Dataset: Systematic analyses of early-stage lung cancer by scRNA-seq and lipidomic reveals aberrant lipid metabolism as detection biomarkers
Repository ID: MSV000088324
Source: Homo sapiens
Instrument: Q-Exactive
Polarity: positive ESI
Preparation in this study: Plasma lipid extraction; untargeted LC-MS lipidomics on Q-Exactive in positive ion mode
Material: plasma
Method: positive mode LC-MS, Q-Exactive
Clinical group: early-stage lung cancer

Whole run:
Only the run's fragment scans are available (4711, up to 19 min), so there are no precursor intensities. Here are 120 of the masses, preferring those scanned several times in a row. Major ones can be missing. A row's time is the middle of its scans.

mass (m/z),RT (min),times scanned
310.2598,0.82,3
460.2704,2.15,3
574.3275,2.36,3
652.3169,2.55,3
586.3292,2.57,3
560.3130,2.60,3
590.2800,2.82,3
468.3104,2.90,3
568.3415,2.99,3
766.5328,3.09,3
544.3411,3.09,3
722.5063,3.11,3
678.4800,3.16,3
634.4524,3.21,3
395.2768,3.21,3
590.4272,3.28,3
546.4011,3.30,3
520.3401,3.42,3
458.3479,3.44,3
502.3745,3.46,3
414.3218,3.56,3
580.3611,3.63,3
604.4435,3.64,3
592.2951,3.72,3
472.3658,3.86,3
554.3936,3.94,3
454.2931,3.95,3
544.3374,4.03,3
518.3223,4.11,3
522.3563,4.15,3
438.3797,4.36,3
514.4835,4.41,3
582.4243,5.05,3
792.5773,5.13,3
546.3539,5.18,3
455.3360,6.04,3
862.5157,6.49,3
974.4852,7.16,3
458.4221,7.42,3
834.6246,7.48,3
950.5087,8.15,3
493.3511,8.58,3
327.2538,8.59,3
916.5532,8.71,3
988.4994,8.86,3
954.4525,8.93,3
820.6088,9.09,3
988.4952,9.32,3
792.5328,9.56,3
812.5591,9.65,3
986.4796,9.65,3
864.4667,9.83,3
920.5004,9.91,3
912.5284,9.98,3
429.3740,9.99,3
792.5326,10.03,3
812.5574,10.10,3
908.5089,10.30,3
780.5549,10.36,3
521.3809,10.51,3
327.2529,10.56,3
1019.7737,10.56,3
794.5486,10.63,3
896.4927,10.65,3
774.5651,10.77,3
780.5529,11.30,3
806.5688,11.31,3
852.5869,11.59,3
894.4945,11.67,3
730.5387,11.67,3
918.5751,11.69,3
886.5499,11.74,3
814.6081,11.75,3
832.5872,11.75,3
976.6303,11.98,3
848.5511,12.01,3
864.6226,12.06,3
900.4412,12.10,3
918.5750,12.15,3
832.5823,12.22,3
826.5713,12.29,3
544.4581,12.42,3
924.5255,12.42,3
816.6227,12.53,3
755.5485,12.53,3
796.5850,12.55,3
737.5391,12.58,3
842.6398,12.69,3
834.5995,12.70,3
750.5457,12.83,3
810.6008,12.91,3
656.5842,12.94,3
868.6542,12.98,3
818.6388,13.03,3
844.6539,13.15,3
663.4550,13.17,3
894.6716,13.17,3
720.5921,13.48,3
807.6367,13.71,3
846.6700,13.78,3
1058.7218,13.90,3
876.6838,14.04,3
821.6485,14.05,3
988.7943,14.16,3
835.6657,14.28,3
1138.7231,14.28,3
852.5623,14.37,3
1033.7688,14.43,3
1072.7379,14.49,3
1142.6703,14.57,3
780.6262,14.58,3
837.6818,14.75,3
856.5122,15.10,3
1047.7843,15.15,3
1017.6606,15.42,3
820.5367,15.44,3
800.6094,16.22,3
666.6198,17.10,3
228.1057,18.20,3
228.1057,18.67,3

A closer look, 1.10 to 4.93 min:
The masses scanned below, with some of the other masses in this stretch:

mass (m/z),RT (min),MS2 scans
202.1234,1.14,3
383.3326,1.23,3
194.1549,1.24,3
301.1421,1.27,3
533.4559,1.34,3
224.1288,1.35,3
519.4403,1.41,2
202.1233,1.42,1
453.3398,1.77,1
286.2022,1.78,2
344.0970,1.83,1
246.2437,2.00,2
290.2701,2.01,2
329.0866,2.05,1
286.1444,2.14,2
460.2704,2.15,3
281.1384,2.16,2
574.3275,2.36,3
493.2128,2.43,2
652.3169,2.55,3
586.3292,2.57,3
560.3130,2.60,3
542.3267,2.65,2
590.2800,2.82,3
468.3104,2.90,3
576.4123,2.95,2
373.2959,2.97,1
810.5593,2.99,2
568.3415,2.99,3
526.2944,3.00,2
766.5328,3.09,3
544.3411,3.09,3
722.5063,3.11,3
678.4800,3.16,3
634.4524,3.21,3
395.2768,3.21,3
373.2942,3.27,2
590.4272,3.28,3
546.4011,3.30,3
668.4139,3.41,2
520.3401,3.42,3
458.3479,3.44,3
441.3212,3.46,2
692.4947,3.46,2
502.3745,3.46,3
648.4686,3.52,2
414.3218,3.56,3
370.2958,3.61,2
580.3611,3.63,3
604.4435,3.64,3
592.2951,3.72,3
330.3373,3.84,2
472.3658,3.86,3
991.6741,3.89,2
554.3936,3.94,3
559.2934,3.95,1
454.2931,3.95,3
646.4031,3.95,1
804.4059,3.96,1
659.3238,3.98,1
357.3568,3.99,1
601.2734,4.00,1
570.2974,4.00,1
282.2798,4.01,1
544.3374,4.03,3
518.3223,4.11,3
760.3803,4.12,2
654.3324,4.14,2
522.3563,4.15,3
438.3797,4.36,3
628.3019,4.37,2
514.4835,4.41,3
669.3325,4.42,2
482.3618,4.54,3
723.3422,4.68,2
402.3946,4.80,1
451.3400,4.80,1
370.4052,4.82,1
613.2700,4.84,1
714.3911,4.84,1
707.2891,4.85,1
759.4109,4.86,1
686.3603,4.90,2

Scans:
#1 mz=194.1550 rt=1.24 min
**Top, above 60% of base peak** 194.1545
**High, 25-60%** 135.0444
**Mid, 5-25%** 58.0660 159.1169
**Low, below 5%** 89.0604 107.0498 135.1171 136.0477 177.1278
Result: Ion C12H20NO+, likely [M+H]+ of C12H19NO; structure open.

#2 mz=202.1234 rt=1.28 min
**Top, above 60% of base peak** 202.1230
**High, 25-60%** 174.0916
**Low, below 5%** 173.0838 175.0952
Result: [M+H]+ of C13H15NO; best candidate, uncertain: 6-ethoxy-2,4-dimethylquinoline, CCOc1ccc2nc(C)cc(C)c2c1.
Candidates for C13H15NO [M+H]+, with the chance of each:
  6-ethoxy-2,4-dimethylquinoline, CCOc1ccc2nc(C)cc(C)c2c1 0.66
  other 0.34
Peak formulas, by exact mass:
  174.0916 C11H12NO+ (C2H4 lost)
  202.1230 C13H16NO+ precursor

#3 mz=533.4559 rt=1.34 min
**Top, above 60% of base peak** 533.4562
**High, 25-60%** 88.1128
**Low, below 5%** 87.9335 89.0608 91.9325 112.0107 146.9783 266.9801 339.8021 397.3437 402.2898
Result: Composition C32H62NaO4+; not identified further. This ion alone may not settle the call.

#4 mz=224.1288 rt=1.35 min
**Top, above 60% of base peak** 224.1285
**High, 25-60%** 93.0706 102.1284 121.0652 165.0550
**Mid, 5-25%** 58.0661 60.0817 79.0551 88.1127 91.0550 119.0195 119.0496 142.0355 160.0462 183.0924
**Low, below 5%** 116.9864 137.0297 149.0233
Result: Composition C12H18NO3+; not identified further.
Peak formulas, by exact mass:
  58.0661 C3H8N+
  60.0817 C3H10N+
  79.0551 C6H7+
  88.1127 C5H14N+
  91.0550 C7H7+
  93.0706 C7H9+
  119.0496 C8H7O+
  121.0652 C8H9O+
  165.0550 C9H9O3+ (C3H9N lost)
  224.1285 C12H18NO3+ precursor

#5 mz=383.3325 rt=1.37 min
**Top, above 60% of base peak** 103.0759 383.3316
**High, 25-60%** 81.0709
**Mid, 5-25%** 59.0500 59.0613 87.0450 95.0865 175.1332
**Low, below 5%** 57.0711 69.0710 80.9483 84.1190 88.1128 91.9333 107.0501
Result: Composition C27H43O+; not identified further. This scan alone may not settle the call.

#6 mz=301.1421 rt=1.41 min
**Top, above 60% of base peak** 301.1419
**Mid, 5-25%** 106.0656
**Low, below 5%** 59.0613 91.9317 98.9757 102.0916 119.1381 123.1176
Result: Fragments with one fitting formula: 123.1176 C9H15+, 106.0656 C7H8N+, 59.0613 C2H7N2+.

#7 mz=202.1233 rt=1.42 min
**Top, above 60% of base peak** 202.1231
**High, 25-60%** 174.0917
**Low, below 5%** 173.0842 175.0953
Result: [M+H]+ of C13H15NO; best candidate, uncertain: 6-ethoxy-2,4-dimethylquinoline, CCOc1ccc2nc(C)cc(C)c2c1.
Candidates for C13H15NO [M+H]+, with the chance of each:
  6-ethoxy-2,4-dimethylquinoline, CCOc1ccc2nc(C)cc(C)c2c1 0.66
  other 0.34
Peak formulas, by exact mass:
  174.0917 C11H12NO+ (C2H4 lost)
  202.1231 C13H16NO+ precursor

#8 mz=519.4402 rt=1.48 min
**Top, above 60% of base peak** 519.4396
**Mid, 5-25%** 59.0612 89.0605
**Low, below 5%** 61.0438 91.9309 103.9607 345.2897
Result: Tentative composition C31H60NaO4+. This ion alone may not settle the call.

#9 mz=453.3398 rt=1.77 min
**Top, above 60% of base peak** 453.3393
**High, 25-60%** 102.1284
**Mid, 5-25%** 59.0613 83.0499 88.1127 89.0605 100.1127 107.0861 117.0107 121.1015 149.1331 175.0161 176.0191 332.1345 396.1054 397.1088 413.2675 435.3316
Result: Neutral losses: H2O to 435.3316. Fragments with one fitting formula: 149.1331 C11H17+, 107.0861 C8H11+, 102.1284 C6H16N+, 100.1127 C6H14N+, 89.0605 C4H9O2+, 88.1127 C5H14N+, 59.0613 C2H7N2+.

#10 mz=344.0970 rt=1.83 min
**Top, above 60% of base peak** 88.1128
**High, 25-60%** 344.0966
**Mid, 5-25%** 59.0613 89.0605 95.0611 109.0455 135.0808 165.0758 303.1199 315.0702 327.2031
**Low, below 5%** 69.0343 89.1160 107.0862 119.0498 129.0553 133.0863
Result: Fragments with one fitting formula: 95.0611 C5H7N2+, 89.0605 C4H9O2+, 88.1128 C5H14N+, 59.0613 C2H7N2+.

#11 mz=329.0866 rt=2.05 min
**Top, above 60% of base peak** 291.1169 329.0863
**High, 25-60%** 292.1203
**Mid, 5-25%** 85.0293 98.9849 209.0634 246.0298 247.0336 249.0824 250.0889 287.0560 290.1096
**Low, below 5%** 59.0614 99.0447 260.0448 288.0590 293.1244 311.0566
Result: Fragments with one fitting formula: 85.0293 C4H5O2+, 59.0614 C2H7N2+.

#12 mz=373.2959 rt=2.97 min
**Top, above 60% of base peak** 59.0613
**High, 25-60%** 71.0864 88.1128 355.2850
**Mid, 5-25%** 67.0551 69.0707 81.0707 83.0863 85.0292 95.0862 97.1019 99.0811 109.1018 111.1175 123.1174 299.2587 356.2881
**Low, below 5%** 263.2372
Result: Composition C21H41O5+; not identified further.
Peak formulas, by exact mass:
  67.0551 C5H7+
  69.0707 C5H9+
  71.0864 C5H11+
  81.0707 C6H9+
  83.0863 C6H11+
  85.0292 C4H5O2+
  95.0862 C7H11+
  97.1019 C7H13+
  99.0811 C6H11O+
  109.1018 C8H13+
  111.1175 C8H15+
  123.1174 C9H15+
  263.2372 C18H31O+
  299.2587 C18H35O3+ (C3H6O2 lost)
  355.2850 C21H39O4+ (H2O lost)

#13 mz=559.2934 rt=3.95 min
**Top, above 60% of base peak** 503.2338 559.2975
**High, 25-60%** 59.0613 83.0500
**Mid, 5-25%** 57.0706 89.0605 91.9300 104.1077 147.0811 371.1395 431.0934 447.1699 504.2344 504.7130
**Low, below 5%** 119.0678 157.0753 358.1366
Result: Neutral losses: C4H8 to 503.2338. Fragments with one fitting formula: 104.1077 C5H14NO+, 89.0605 C4H9O2+, 59.0613 C2H7N2+, 57.0706 C4H9+.

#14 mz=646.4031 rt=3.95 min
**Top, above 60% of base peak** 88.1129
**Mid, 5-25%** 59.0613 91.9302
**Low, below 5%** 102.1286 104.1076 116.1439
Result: Fragments with one fitting formula: 88.1129 C5H14N+, 59.0613 C2H7N2+.

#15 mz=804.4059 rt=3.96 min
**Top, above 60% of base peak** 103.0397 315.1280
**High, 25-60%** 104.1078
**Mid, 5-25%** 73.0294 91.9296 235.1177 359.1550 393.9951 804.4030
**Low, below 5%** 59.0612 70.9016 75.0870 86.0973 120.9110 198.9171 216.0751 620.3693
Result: Fragments with one fitting formula: 104.1078 C5H14NO+, 103.0397 C4H7O3+, 73.0294 C3H5O2+.

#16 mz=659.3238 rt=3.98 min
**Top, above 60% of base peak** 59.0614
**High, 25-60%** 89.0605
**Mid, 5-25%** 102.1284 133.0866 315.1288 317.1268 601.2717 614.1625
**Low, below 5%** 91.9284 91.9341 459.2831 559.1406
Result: Fragments with one fitting formula: 102.1284 C6H16N+, 89.0605 C4H9O2+, 59.0614 C2H7N2+.

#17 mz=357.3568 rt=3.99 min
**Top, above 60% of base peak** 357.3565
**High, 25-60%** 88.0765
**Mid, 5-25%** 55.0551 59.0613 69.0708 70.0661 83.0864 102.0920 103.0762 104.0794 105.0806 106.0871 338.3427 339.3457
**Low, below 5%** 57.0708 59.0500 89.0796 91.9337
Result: Neutral losses: H2O to 339.3457. Fragments with one fitting formula: 106.0871 C4H12NO2+, 88.0765 C4H10NO+, 83.0864 C6H11+, 70.0661 C4H8N+, 69.0708 C5H9+, 59.0613 C2H7N2+, 59.0500 C3H7O+, 57.0708 C4H9+, 55.0551 C4H7+.

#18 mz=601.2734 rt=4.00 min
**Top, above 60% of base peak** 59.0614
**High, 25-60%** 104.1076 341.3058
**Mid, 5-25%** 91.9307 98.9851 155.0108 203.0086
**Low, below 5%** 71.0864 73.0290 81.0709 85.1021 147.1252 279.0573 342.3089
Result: Fragments with one fitting formula: 104.1076 C5H14NO+, 59.0614 C2H7N2+.

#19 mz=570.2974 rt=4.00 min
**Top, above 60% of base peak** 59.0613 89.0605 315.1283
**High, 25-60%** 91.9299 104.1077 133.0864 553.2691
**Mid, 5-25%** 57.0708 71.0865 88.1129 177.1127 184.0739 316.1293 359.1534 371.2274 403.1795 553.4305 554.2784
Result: Fragments with one fitting formula: 104.1077 C5H14NO+, 89.0605 C4H9O2+, 88.1129 C5H14N+, 71.0865 C5H11+, 59.0613 C2H7N2+, 57.0708 C4H9+.

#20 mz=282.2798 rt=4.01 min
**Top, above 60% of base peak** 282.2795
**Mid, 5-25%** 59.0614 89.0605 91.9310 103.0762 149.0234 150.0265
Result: Tentative composition C18H36NO+.

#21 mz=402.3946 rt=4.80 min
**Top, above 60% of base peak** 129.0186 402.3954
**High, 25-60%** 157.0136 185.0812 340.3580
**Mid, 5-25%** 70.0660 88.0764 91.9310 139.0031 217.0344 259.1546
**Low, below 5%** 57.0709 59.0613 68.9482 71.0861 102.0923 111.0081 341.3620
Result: Fragments with one fitting formula: 88.0764 C4H10NO+, 70.0660 C4H8N+, 59.0613 C2H7N2+, 57.0709 C4H9+.

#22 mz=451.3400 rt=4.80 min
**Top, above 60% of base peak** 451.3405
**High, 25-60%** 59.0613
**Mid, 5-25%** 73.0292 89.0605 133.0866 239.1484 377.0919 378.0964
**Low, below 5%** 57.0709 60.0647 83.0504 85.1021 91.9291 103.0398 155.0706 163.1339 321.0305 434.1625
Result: Fragments with one fitting formula: 163.1339 C8H19O3+, 103.0398 C4H7O3+, 89.0605 C4H9O2+, 85.1021 C6H13+, 83.0504 C5H7O+, 73.0292 C3H5O2+, 59.0613 C2H7N2+, 57.0709 C4H9+.

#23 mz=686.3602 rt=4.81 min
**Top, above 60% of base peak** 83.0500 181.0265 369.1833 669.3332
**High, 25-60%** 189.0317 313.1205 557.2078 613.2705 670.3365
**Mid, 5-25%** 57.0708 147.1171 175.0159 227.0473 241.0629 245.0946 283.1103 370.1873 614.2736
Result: Ion C34H58NO9P2+, likely [M+NH4]+ of C34H54O9P2; structure open.
Peak formulas, by exact mass:
  57.0708 C4H9+
  83.0500 C5H7O+
  147.1171 C11H15+
  175.0159 C6H8O4P+
  181.0265 C5H10O5P+
  189.0317 C7H10O4P+
  227.0473 C10H12O4P+
  241.0629 C11H14O4P+
  245.0946 C11H18O4P+
  283.1103 C14H20O4P+
  313.1205 C15H22O5P+
  369.1833 C19H30O5P+
  557.2078 C26H39O9P2+
  613.2705 C30H47O9P2+ (C4H11N lost)
  669.3332 C34H55O9P2+ (NH3 lost)

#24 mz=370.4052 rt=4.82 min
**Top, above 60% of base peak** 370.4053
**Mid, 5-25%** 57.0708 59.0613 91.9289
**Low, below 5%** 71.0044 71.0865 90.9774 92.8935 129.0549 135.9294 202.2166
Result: Tentative composition C24H52NO+.

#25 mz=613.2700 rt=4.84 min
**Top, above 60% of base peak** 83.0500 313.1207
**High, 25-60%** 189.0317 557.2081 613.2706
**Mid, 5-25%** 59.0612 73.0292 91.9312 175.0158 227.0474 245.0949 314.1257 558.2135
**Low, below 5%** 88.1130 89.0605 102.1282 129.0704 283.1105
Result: Neutral losses: C4H8 to 557.2081. Fragments with one fitting formula: 73.0292 C3H5O2+, 59.0612 C2H7N2+.

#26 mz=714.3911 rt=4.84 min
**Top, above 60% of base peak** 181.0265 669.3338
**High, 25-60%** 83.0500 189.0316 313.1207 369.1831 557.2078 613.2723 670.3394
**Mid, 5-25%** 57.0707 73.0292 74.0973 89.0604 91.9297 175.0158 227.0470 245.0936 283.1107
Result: Neutral losses: C2H7N to 669.3338. Fragments with one fitting formula: 89.0604 C4H9O2+, 74.0973 C4H12N+, 73.0292 C3H5O2+, 57.0707 C4H9+.

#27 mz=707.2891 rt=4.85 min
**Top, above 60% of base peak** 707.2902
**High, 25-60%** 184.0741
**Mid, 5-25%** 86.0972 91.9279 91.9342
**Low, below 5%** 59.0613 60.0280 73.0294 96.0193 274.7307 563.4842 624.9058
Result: Elutes with scan 23, and together they fit one molecule, C34H54O9P2, as [M+NH4]+ there and [M+K]+ here. From this scan alone: Fragments with one fitting formula: 86.0972 C5H12N+, 73.0294 C3H5O2+, 59.0613 C2H7N2+.

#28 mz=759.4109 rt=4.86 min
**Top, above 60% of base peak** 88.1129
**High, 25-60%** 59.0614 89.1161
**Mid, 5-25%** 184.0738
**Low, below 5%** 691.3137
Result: Fragments with one fitting formula: 88.1129 C5H14N+, 59.0614 C2H7N2+.

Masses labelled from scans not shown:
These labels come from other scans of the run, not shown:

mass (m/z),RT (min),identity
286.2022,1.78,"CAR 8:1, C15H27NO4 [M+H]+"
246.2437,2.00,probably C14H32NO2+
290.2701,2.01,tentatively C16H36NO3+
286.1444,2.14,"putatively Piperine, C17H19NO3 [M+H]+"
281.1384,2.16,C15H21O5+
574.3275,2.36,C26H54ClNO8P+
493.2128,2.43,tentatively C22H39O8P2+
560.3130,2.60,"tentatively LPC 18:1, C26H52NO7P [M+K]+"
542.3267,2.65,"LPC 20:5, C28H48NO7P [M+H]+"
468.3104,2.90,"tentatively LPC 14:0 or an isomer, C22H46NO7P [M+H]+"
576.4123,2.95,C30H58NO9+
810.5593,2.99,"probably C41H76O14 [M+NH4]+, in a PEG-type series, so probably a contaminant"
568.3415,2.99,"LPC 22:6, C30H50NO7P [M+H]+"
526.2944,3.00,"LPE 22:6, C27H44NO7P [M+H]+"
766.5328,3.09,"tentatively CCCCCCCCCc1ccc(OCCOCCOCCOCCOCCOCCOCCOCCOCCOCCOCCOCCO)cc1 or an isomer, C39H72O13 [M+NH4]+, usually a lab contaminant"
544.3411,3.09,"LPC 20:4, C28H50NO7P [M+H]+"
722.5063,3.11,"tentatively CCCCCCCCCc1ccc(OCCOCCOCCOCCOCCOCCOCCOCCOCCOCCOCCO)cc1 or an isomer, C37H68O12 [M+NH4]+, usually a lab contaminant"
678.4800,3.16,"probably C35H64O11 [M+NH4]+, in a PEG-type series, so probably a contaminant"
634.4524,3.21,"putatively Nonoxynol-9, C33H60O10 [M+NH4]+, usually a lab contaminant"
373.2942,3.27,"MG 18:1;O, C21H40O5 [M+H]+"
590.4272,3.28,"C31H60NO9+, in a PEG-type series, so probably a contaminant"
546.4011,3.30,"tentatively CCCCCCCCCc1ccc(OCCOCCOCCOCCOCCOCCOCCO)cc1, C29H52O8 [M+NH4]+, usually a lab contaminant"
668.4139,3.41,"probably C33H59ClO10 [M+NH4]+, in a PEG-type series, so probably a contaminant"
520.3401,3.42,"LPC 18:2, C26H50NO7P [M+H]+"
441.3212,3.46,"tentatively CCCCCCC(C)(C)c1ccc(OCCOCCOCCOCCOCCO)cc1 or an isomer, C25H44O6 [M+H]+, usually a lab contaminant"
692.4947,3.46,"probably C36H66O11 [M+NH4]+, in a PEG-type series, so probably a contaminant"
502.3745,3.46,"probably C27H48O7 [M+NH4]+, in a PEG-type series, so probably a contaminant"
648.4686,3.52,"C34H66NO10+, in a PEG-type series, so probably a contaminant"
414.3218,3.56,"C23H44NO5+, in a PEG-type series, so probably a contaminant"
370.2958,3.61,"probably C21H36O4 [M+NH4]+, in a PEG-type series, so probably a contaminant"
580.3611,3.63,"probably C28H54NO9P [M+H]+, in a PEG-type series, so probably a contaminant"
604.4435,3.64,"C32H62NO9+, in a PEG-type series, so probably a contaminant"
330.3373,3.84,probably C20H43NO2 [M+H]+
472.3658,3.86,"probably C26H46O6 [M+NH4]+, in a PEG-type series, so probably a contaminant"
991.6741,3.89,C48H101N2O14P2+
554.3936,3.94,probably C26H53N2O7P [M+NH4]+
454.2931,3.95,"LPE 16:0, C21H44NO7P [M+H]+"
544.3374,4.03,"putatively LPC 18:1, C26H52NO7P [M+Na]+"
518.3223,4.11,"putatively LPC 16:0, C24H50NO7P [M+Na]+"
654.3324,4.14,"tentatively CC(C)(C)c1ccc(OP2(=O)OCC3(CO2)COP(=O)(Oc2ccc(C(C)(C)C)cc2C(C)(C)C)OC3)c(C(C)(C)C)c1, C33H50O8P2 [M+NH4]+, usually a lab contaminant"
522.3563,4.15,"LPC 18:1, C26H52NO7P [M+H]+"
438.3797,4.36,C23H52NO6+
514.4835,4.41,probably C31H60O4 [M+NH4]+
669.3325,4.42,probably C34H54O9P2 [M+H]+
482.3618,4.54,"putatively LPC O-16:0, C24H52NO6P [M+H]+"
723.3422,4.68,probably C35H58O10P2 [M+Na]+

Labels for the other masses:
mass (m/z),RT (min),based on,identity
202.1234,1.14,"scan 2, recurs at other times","tentatively 6-ethoxy-2,4-dimethylquinoline, C13H15NO [M+H]+ (perhaps background, or a peak's tail)"
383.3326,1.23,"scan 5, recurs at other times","probably C27H43O+ (perhaps background, or a peak's tail)"
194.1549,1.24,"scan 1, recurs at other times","probably C12H19NO [M+H]+ (perhaps background, or a peak's tail)"
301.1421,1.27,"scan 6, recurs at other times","not assigned (perhaps background, or a peak's tail)"
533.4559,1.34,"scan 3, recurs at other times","probably C32H62NaO4+ (perhaps background, or a peak's tail)"
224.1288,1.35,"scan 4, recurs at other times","C12H18NO3+ (perhaps background, or a peak's tail)"
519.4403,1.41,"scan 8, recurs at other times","tentatively C31H60NaO4+ (perhaps background, or a peak's tail)"
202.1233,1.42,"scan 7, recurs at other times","tentatively 6-ethoxy-2,4-dimethylquinoline, C13H15NO [M+H]+ (perhaps background, or a peak's tail)"
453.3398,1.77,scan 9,not assigned
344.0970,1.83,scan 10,not assigned
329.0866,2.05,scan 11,not assigned
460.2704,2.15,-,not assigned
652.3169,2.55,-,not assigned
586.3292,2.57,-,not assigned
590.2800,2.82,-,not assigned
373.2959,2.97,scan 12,C21H41O5+
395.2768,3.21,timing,probably [M+Na]+ of the molecule that gives 373.2942 (MG 18:1;O)
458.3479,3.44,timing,"probably [M+NH4]+ of the molecule that gives 441.3212 (tentatively CCCCCCC(C)(C)c1ccc(OCCOCCOCCOCCOCCO)cc1 or an isomer), usually a lab contaminant"
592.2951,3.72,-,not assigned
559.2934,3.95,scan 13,not assigned
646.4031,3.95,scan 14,not assigned
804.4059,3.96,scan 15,not assigned
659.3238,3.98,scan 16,not assigned
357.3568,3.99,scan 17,not assigned
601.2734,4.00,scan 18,not assigned
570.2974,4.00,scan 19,not assigned
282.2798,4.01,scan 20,tentatively C18H36NO+
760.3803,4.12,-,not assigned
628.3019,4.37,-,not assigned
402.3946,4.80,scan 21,not assigned
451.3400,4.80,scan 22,not assigned
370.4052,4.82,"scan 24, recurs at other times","tentatively C24H52NO+ (perhaps background, or a peak's tail)"
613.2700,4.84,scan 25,not assigned
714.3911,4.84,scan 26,not assigned
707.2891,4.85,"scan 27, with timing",probably [M+K]+ of the molecule that gives 686.3603 (C34H54O9P2)
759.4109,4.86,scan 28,not assigned
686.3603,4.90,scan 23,probably C34H54O9P2 [M+NH4]+

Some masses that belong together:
- At 3.27 min, 2 masses probably come from one molecule, MG 18:1;O (C21H40O5): 373.2942 [M+H]+ and 395.2768 [M+Na]+.
- At 3.46 min, 2 masses probably come from one molecule, tentatively CCCCCCC(C)(C)c1ccc(OCCOCCOCCOCCOCCO)cc1 or an isomer (C25H44O6), usually a lab contaminant: 441.3212 [M+H]+ and 458.3479 [M+NH4]+.
- At 4.90 min, 2 masses probably come from one molecule, C34H54O9P2: 686.3603 [M+NH4]+ and 707.2891 [M+K]+.